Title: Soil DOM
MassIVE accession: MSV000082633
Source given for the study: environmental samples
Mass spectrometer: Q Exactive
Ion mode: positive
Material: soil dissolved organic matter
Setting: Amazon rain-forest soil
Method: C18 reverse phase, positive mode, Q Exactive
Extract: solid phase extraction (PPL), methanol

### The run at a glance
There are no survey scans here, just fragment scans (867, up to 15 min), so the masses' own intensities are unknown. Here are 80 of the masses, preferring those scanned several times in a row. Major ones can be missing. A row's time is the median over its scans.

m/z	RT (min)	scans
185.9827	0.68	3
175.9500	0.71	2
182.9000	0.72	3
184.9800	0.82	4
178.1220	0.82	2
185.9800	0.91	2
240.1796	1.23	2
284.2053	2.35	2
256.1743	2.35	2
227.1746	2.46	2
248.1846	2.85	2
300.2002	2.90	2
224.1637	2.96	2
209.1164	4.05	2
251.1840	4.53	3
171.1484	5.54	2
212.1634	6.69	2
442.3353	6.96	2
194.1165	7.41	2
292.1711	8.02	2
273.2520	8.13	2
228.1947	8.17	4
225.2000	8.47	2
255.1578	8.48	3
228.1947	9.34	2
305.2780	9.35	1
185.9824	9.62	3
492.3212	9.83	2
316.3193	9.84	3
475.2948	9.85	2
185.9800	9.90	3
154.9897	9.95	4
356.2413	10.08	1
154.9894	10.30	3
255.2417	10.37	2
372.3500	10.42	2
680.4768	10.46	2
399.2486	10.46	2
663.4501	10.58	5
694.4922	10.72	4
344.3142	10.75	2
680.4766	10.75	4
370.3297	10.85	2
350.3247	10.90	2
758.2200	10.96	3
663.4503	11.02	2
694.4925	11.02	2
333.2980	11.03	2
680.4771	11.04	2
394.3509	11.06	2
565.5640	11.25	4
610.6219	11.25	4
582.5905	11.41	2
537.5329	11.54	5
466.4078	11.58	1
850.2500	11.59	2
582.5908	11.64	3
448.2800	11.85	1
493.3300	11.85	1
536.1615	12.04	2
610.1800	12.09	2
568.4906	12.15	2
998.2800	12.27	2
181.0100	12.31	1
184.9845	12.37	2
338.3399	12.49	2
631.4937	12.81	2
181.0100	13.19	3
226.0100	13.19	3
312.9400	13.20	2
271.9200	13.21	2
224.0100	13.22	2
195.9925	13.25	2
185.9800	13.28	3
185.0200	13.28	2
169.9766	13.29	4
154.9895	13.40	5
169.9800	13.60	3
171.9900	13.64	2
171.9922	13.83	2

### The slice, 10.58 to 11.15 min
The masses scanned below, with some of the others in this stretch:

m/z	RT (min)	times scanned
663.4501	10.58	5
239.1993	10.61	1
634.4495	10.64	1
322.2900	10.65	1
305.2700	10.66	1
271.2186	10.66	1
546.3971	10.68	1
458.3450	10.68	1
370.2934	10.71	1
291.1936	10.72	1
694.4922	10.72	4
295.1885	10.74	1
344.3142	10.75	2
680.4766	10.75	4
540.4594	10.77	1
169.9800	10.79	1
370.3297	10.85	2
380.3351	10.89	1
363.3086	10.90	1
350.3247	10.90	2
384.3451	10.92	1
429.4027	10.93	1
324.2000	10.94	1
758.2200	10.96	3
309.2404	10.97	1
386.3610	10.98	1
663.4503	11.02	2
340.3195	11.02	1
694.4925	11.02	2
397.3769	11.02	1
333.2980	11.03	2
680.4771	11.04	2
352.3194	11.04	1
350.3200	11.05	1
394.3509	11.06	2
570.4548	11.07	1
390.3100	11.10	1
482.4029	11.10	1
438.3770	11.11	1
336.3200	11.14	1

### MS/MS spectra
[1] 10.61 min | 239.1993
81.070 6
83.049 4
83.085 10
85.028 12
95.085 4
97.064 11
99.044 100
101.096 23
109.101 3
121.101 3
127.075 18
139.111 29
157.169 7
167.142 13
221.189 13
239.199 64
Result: The ion is C15H27O2+. (p = 1.00).
Peak formulas, by exact mass: 81.070 C6H9+; 83.085 C6H11+; 85.028 C4H5O2+; 97.064 C6H9O+; 99.044 C5H7O2+; 101.096 C6H13O+; 127.075 C7H11O2+; 139.111 C9H15O+; 167.142 C11H19O+ loss of C4H8O; 221.189 C15H25O+ loss of H2O; 239.199 C15H27O2+ (precursor)

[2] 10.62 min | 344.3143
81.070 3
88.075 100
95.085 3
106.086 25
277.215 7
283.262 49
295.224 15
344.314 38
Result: Ion C20H42NO3+, likely [M+H]+ of C20H41NO3; structure open. (p = 0.99). Class: Fatty Acyls.
Structure candidates for C20H41NO3 [M+H]+, most likely first: N,N-bis(2-hydroxyethyl)hexadecanamide, CCCCCCCCCCCCCCCC(=O)N(CCO)CCO: 0.45; 2-(2-hydroxyethylamino)ethyl hexadecanoate, CCCCCCCCCCCCCCCC(=O)OCCNCCO (in silico): 0.05; none of these: 0.50
Peak formulas, by exact mass: 88.075 C4H10NO+; 106.086 C4H12NO2+; 283.262 C18H35O2+ loss of C2H7NO; 344.314 C20H42NO3+ (precursor)

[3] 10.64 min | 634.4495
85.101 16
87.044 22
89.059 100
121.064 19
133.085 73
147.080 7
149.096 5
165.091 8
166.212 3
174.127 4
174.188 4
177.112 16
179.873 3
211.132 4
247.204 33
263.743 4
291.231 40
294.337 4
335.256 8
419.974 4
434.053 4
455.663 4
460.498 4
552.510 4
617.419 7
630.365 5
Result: Level 3: C33H60O10 | [M+NH4]+ | Nonoxynol-9 or isomer | CCCCCCCCCc1ccc(OCCOCCOCCOCCOCCOCCOCCOCCOCCO)cc1. Compound class: Benzenoids > Phenol ethers.
Peak formulas, by exact mass: 85.101 C6H13+; 87.044 C4H7O2+; 89.059 C4H9O2+; 121.064 C8H9O+; 133.085 C6H13O3+; 147.080 C10H11O+; 149.096 C10H13O+; 165.091 C10H13O2+; 177.112 C8H17O4+; 211.132 C12H19O3+; 247.204 C17H27O+; 291.231 C19H31O2+; 335.256 C21H35O3+

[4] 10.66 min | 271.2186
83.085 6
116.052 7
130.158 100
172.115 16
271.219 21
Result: Ion C15H31N2S+, likely [M+H]+ of C15H30N2S; structure open. (p = 1.00). Class: Thioureas.
Structure candidates for C15H30N2S [M+H]+, most likely first: 1,1-dibutyl-3-cyclohexylthiourea, CCCCN(CCCC)C(=S)NC1CCCCC1: 0.36; 3-cyclohexyl-1,1-bis(2-methylpropyl)thiourea, CC(C)CN(CC(C)C)C(=S)NC1CCCCC1: 0.15; none of these: 0.49
Peak formulas, by exact mass: 83.085 C6H11+; 116.052 C5H10NS+; 130.158 C8H20N+; 172.115 C9H18NS+ loss of C6H13N; 271.219 C15H31N2S+ (precursor)

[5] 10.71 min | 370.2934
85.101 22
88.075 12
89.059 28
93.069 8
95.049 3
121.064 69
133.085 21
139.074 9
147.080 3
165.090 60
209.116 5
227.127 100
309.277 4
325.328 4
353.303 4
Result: Ion C21H40NO4+, likely [M+NH4]+ of C21H36O4; structure open. (p = 0.99). Class: Phenol ethers.
Structure candidates for C21H36O4 [M+NH4]+, most likely first: CCCCCCC(C)(C)c1ccc(OCCOCCOCCO)cc1: 0.29; none of these: 0.71
Peak formulas, by exact mass: 85.101 C6H13+; 93.069 C7H9+; 121.064 C8H9O+; 139.074 C8H11O2+; 165.090 C10H13O2+; 227.127 C12H19O4+

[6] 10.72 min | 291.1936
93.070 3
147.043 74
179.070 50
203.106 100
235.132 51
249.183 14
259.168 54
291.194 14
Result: The ion is C18H27O3+. (p = 1.00). Class: Cinnamic acids and derivatives.
Peak formulas, by exact mass: 147.043 C9H7O2+; 179.070 C10H11O3+; 203.106 C13H15O2+ loss of C5H12O; 235.132 C14H19O3+ loss of C4H8; 249.183 C16H25O2+ loss of C2H2O; 259.168 C17H23O2+ loss of CH4O; 291.194 C18H27O3+ (precursor)

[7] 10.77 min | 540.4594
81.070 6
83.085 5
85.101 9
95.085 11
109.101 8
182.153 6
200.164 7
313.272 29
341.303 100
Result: Precursor ion composition C32H62NO5+; no structure assigned.
Peak formulas, by exact mass: 81.070 C6H9+; 83.085 C6H11+; 85.101 C6H13+; 95.085 C7H11+; 109.101 C8H13+; 182.153 C11H20NO+; 200.164 C11H22NO2+; 313.272 C19H37O3+; 341.303 C21H41O3+

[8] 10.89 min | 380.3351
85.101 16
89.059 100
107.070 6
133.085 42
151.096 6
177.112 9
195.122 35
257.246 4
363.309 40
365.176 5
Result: Likely 3,6,9,12-Tetraoxatetracosan-1-ol, CCCCCCCCCCCCOCCOCCOCCOCCO or a close isomer (C20H42O5, [M+NH4]+). (p = 0.83). Class: Organooxygen compounds.
Peak formulas, by exact mass: 85.101 C6H13+; 107.070 C4H11O3+; 151.096 C6H15O4+; 195.122 C8H19O5+; 363.309 C20H43O5+ loss of NH3

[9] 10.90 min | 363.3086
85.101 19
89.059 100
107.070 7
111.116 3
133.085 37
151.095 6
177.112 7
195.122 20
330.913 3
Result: Appears at about the same time as scan 8, and the two masses fit one molecule, C20H42O5, as [M+NH4]+ there and [M+H]+ here. That would make the ion C20H43O5+.
Peak formulas, by exact mass: 85.101 C6H13+; 107.070 C4H11O3+; 151.095 C6H15O4+; 195.122 C8H19O5+

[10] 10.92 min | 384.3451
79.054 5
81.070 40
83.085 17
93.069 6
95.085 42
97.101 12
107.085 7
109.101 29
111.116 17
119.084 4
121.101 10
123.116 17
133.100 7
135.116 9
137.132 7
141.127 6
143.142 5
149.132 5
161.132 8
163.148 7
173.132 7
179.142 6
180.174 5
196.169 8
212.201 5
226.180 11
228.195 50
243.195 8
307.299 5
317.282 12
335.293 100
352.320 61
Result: Ion C23H46NO3+, likely [M+H]+ of C23H45NO3; structure open. (p = 0.75).
Peak formulas, by exact mass: 79.054 C6H7+; 81.070 C6H9+; 83.085 C6H11+; 93.069 C7H9+; 95.085 C7H11+; 97.101 C7H13+; 107.085 C8H11+; 109.101 C8H13+; 111.116 C8H15+; 119.084 C9H11+; 121.101 C9H13+; 123.116 C9H15+; 133.100 C10H13+; 135.116 C10H15+; 137.132 C10H17+; 141.127 C9H17O+; 143.142 C9H19O+; 149.132 C11H17+; 161.132 C12H17+; 163.148 C12H19+; 173.132 C13H17+; 179.142 C12H19O+; 180.174 C12H22N+; 196.169 C12H22NO+; 212.201 C13H26NO+; 226.180 C13H24NO2+; 228.195 C13H26NO2+; 243.195 C14H27O3+; 307.299 C21H39O+ loss of C2H7NO2; 317.282 C22H37O+; 335.293 C22H39O2+; 352.320 C22H42NO2+ loss of CH4O

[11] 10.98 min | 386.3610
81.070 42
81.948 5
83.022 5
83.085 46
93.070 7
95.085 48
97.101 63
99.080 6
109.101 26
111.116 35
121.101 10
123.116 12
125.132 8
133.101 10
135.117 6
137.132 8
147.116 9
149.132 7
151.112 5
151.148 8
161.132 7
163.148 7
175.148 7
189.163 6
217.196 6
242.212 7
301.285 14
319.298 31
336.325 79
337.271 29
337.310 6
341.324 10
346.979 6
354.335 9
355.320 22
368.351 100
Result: Ion C23H48NO3+, likely [M+H]+ of C23H47NO3; structure open. (p = 0.86). Class: Fatty Acyls.
Peak formulas, by exact mass: 81.070 C6H9+; 83.085 C6H11+; 93.070 C7H9+; 95.085 C7H11+; 97.101 C7H13+; 99.080 C6H11O+; 109.101 C8H13+; 111.116 C8H15+; 121.101 C9H13+; 123.116 C9H15+; 125.132 C9H17+; 133.101 C10H13+; 135.117 C10H15+; 137.132 C10H17+; 147.116 C11H15+; 149.132 C11H17+; 151.112 C10H15O+; 151.148 C11H19+; 161.132 C12H17+; 163.148 C12H19+; 175.148 C13H19+; 189.163 C14H21+; 319.298 C22H39O+; 336.325 C22H42NO+; 337.310 C22H41O2+; 354.335 C22H44NO2+ loss of CH4O; 355.320 C22H43O3+ loss of CH5N; 368.351 C23H46NO2+ loss of H2O

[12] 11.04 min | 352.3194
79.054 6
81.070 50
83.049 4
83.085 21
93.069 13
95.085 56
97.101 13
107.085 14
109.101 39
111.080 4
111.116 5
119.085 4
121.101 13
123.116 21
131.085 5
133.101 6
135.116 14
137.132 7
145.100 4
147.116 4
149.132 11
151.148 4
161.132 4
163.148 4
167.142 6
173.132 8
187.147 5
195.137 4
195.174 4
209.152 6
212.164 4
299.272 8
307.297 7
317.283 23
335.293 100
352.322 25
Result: The ion is C22H42NO2+. (p = 1.00).
Peak formulas, by exact mass: 79.054 C6H7+; 81.070 C6H9+; 83.049 C5H7O+; 83.085 C6H11+; 93.069 C7H9+; 95.085 C7H11+; 97.101 C7H13+; 107.085 C8H11+; 109.101 C8H13+; 111.080 C7H11O+; 111.116 C8H15+; 119.085 C9H11+; 121.101 C9H13+; 123.116 C9H15+; 131.085 C10H11+; 133.101 C10H13+; 135.116 C10H15+; 137.132 C10H17+; 145.100 C11H13+; 147.116 C11H15+; 149.132 C11H17+; 161.132 C12H17+; 167.142 C11H19O+; 173.132 C13H17+; 187.147 C14H19+; 195.174 C13H23O+; 209.152 C13H21O2+; 299.272 C22H35+ loss of 2 H2O + NH3; 307.297 C21H39O+ loss of CH3NO; 317.283 C22H37O+ loss of H2O + NH3; 335.293 C22H39O2+ loss of NH3; 352.322 C22H42NO2+ (precursor)

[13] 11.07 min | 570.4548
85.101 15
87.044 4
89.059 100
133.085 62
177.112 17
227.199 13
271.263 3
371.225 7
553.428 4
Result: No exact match. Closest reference: Polidocanol, CCCCCCCCCCCCOCCOCCOCCOCCOCCOCCOCCOCCOCCO ([M+NH4]+ 600.4681), shifted by -30.0106 (-CH2O). Likely C29H60O9, observed as [M+NH4]+. Treat the relationship as a lead only.
Peak formulas, by exact mass: 85.101 C6H13+; 87.044 C4H7O2+; 89.059 C4H9O2+; 133.085 C6H13O3+; 177.112 C8H17O4+; 271.263 C17H35O2+; 553.428 C29H61O9+ loss of NH3

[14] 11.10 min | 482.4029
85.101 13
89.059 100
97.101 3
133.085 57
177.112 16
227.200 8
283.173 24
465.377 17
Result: Ion C25H56NO7+, likely [M+NH4]+ of C25H52O7; structure open. (p = 0.98). Class: Organooxygen compounds.
Peak formulas, by exact mass: 85.101 C6H13+; 227.200 C14H27O2+; 283.173 C12H27O7+; 465.377 C25H53O7+ loss of NH3

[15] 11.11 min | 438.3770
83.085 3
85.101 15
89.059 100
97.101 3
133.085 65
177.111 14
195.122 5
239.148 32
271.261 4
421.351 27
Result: Ion C23H52NO6+, likely [M+NH4]+ of C23H48O6; structure open. (p = 0.99). Class: Organooxygen compounds.
Peak formulas, by exact mass: 85.101 C6H13+; 195.122 C8H19O5+; 239.148 C10H23O6+; 421.351 C23H49O6+ loss of NH3

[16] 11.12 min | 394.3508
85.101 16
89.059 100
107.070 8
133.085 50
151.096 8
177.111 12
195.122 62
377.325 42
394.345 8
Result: Ion C21H48NO5+, likely [M+NH4]+ of C21H44O5; structure open. (p = 0.96). Class: Organooxygen compounds.
Structure candidates for C21H44O5 [M+NH4]+, most likely first: 2-[2-[2-(2-tridecoxyethoxy)ethoxy]ethoxy]ethanol, CCCCCCCCCCCCCOCCOCCOCCOCCO: 0.13; 2-[2-[2-(2-tridecan-7-yloxyethoxy)ethoxy]ethoxy]ethanol, CCCCCCC(CCCCCC)OCCOCCOCCOCCO: 0.06; CCCCCCCCCCCC(C)OCCOCCOCCOCCO (in silico): 0.04; none of these: 0.77
Peak formulas, by exact mass: 85.101 C6H13+; 107.070 C4H11O3+; 151.096 C6H15O4+; 195.122 C8H19O5+; 377.325 C21H45O5+ loss of NH3

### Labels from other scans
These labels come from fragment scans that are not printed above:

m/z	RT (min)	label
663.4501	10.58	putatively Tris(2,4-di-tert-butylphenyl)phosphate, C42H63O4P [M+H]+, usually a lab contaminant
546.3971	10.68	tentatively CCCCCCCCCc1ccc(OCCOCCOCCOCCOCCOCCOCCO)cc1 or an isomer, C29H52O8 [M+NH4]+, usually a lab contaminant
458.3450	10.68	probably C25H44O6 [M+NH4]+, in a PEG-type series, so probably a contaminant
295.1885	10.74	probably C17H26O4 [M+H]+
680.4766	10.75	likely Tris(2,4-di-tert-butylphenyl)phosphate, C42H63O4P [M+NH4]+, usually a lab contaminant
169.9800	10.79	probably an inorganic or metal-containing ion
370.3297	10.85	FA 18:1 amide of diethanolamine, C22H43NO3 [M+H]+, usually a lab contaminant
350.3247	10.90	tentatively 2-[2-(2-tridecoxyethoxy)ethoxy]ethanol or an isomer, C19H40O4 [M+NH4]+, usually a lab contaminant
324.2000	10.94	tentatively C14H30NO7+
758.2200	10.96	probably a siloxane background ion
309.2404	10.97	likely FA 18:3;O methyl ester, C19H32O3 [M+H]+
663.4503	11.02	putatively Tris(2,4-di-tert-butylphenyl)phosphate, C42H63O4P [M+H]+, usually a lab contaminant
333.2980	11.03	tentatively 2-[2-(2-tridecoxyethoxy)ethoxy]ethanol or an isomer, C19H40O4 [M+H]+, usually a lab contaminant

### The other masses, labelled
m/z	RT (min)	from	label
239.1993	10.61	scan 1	C15H27O2+
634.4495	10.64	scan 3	tentatively Nonoxynol-9 or an isomer, C33H60O10 [M+NH4]+, usually a lab contaminant
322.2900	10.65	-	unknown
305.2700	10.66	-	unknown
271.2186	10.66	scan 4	probably C15H30N2S [M+H]+
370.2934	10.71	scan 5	probably C21H36O4 [M+NH4]+, in a PEG-type series, so probably a contaminant
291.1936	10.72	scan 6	C18H27O3+
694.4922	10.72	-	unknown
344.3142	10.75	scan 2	probably C20H41NO3 [M+H]+
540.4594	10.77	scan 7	C32H62NO5+
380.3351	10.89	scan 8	likely 3,6,9,12-Tetraoxatetracosan-1-ol or an isomer, C20H42O5 [M+NH4]+, usually a lab contaminant
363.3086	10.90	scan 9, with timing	probably [M+H]+ of the molecule that gives 380.3351 (likely 3,6,9,12-Tetraoxatetracosan-1-ol or an isomer), usually a lab contaminant
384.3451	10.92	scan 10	probably C23H45NO3 [M+H]+
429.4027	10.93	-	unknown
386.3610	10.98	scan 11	probably C23H47NO3 [M+H]+
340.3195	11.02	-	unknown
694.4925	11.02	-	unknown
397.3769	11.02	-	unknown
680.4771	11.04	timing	probably [M+NH4]+ of the molecule that gives 663.4503 (putatively Tris(2,4-di-tert-butylphenyl)phosphate), usually a lab contaminant
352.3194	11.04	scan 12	C22H42NO2+
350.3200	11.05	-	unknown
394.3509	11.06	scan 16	probably C21H44O5 [M+NH4]+
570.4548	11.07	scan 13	probably C29H60O9 [M+NH4]+
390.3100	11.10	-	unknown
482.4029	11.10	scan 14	probably C25H52O7 [M+NH4]+
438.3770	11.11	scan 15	probably C23H48O6 [M+NH4]+
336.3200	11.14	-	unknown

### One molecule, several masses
- At 10.89 min, 2 masses probably come from one molecule, likely 3,6,9,12-Tetraoxatetracosan-1-ol or an isomer (C20H42O5), usually a lab contaminant: 380.3351 [M+NH4]+ and 363.3086 [M+H]+.
- At 11.02 min, 2 masses probably come from one molecule, putatively Tris(2,4-di-tert-butylphenyl)phosphate (C42H63O4P), usually a lab contaminant: 663.4503 [M+H]+ and 680.4771 [M+NH4]+.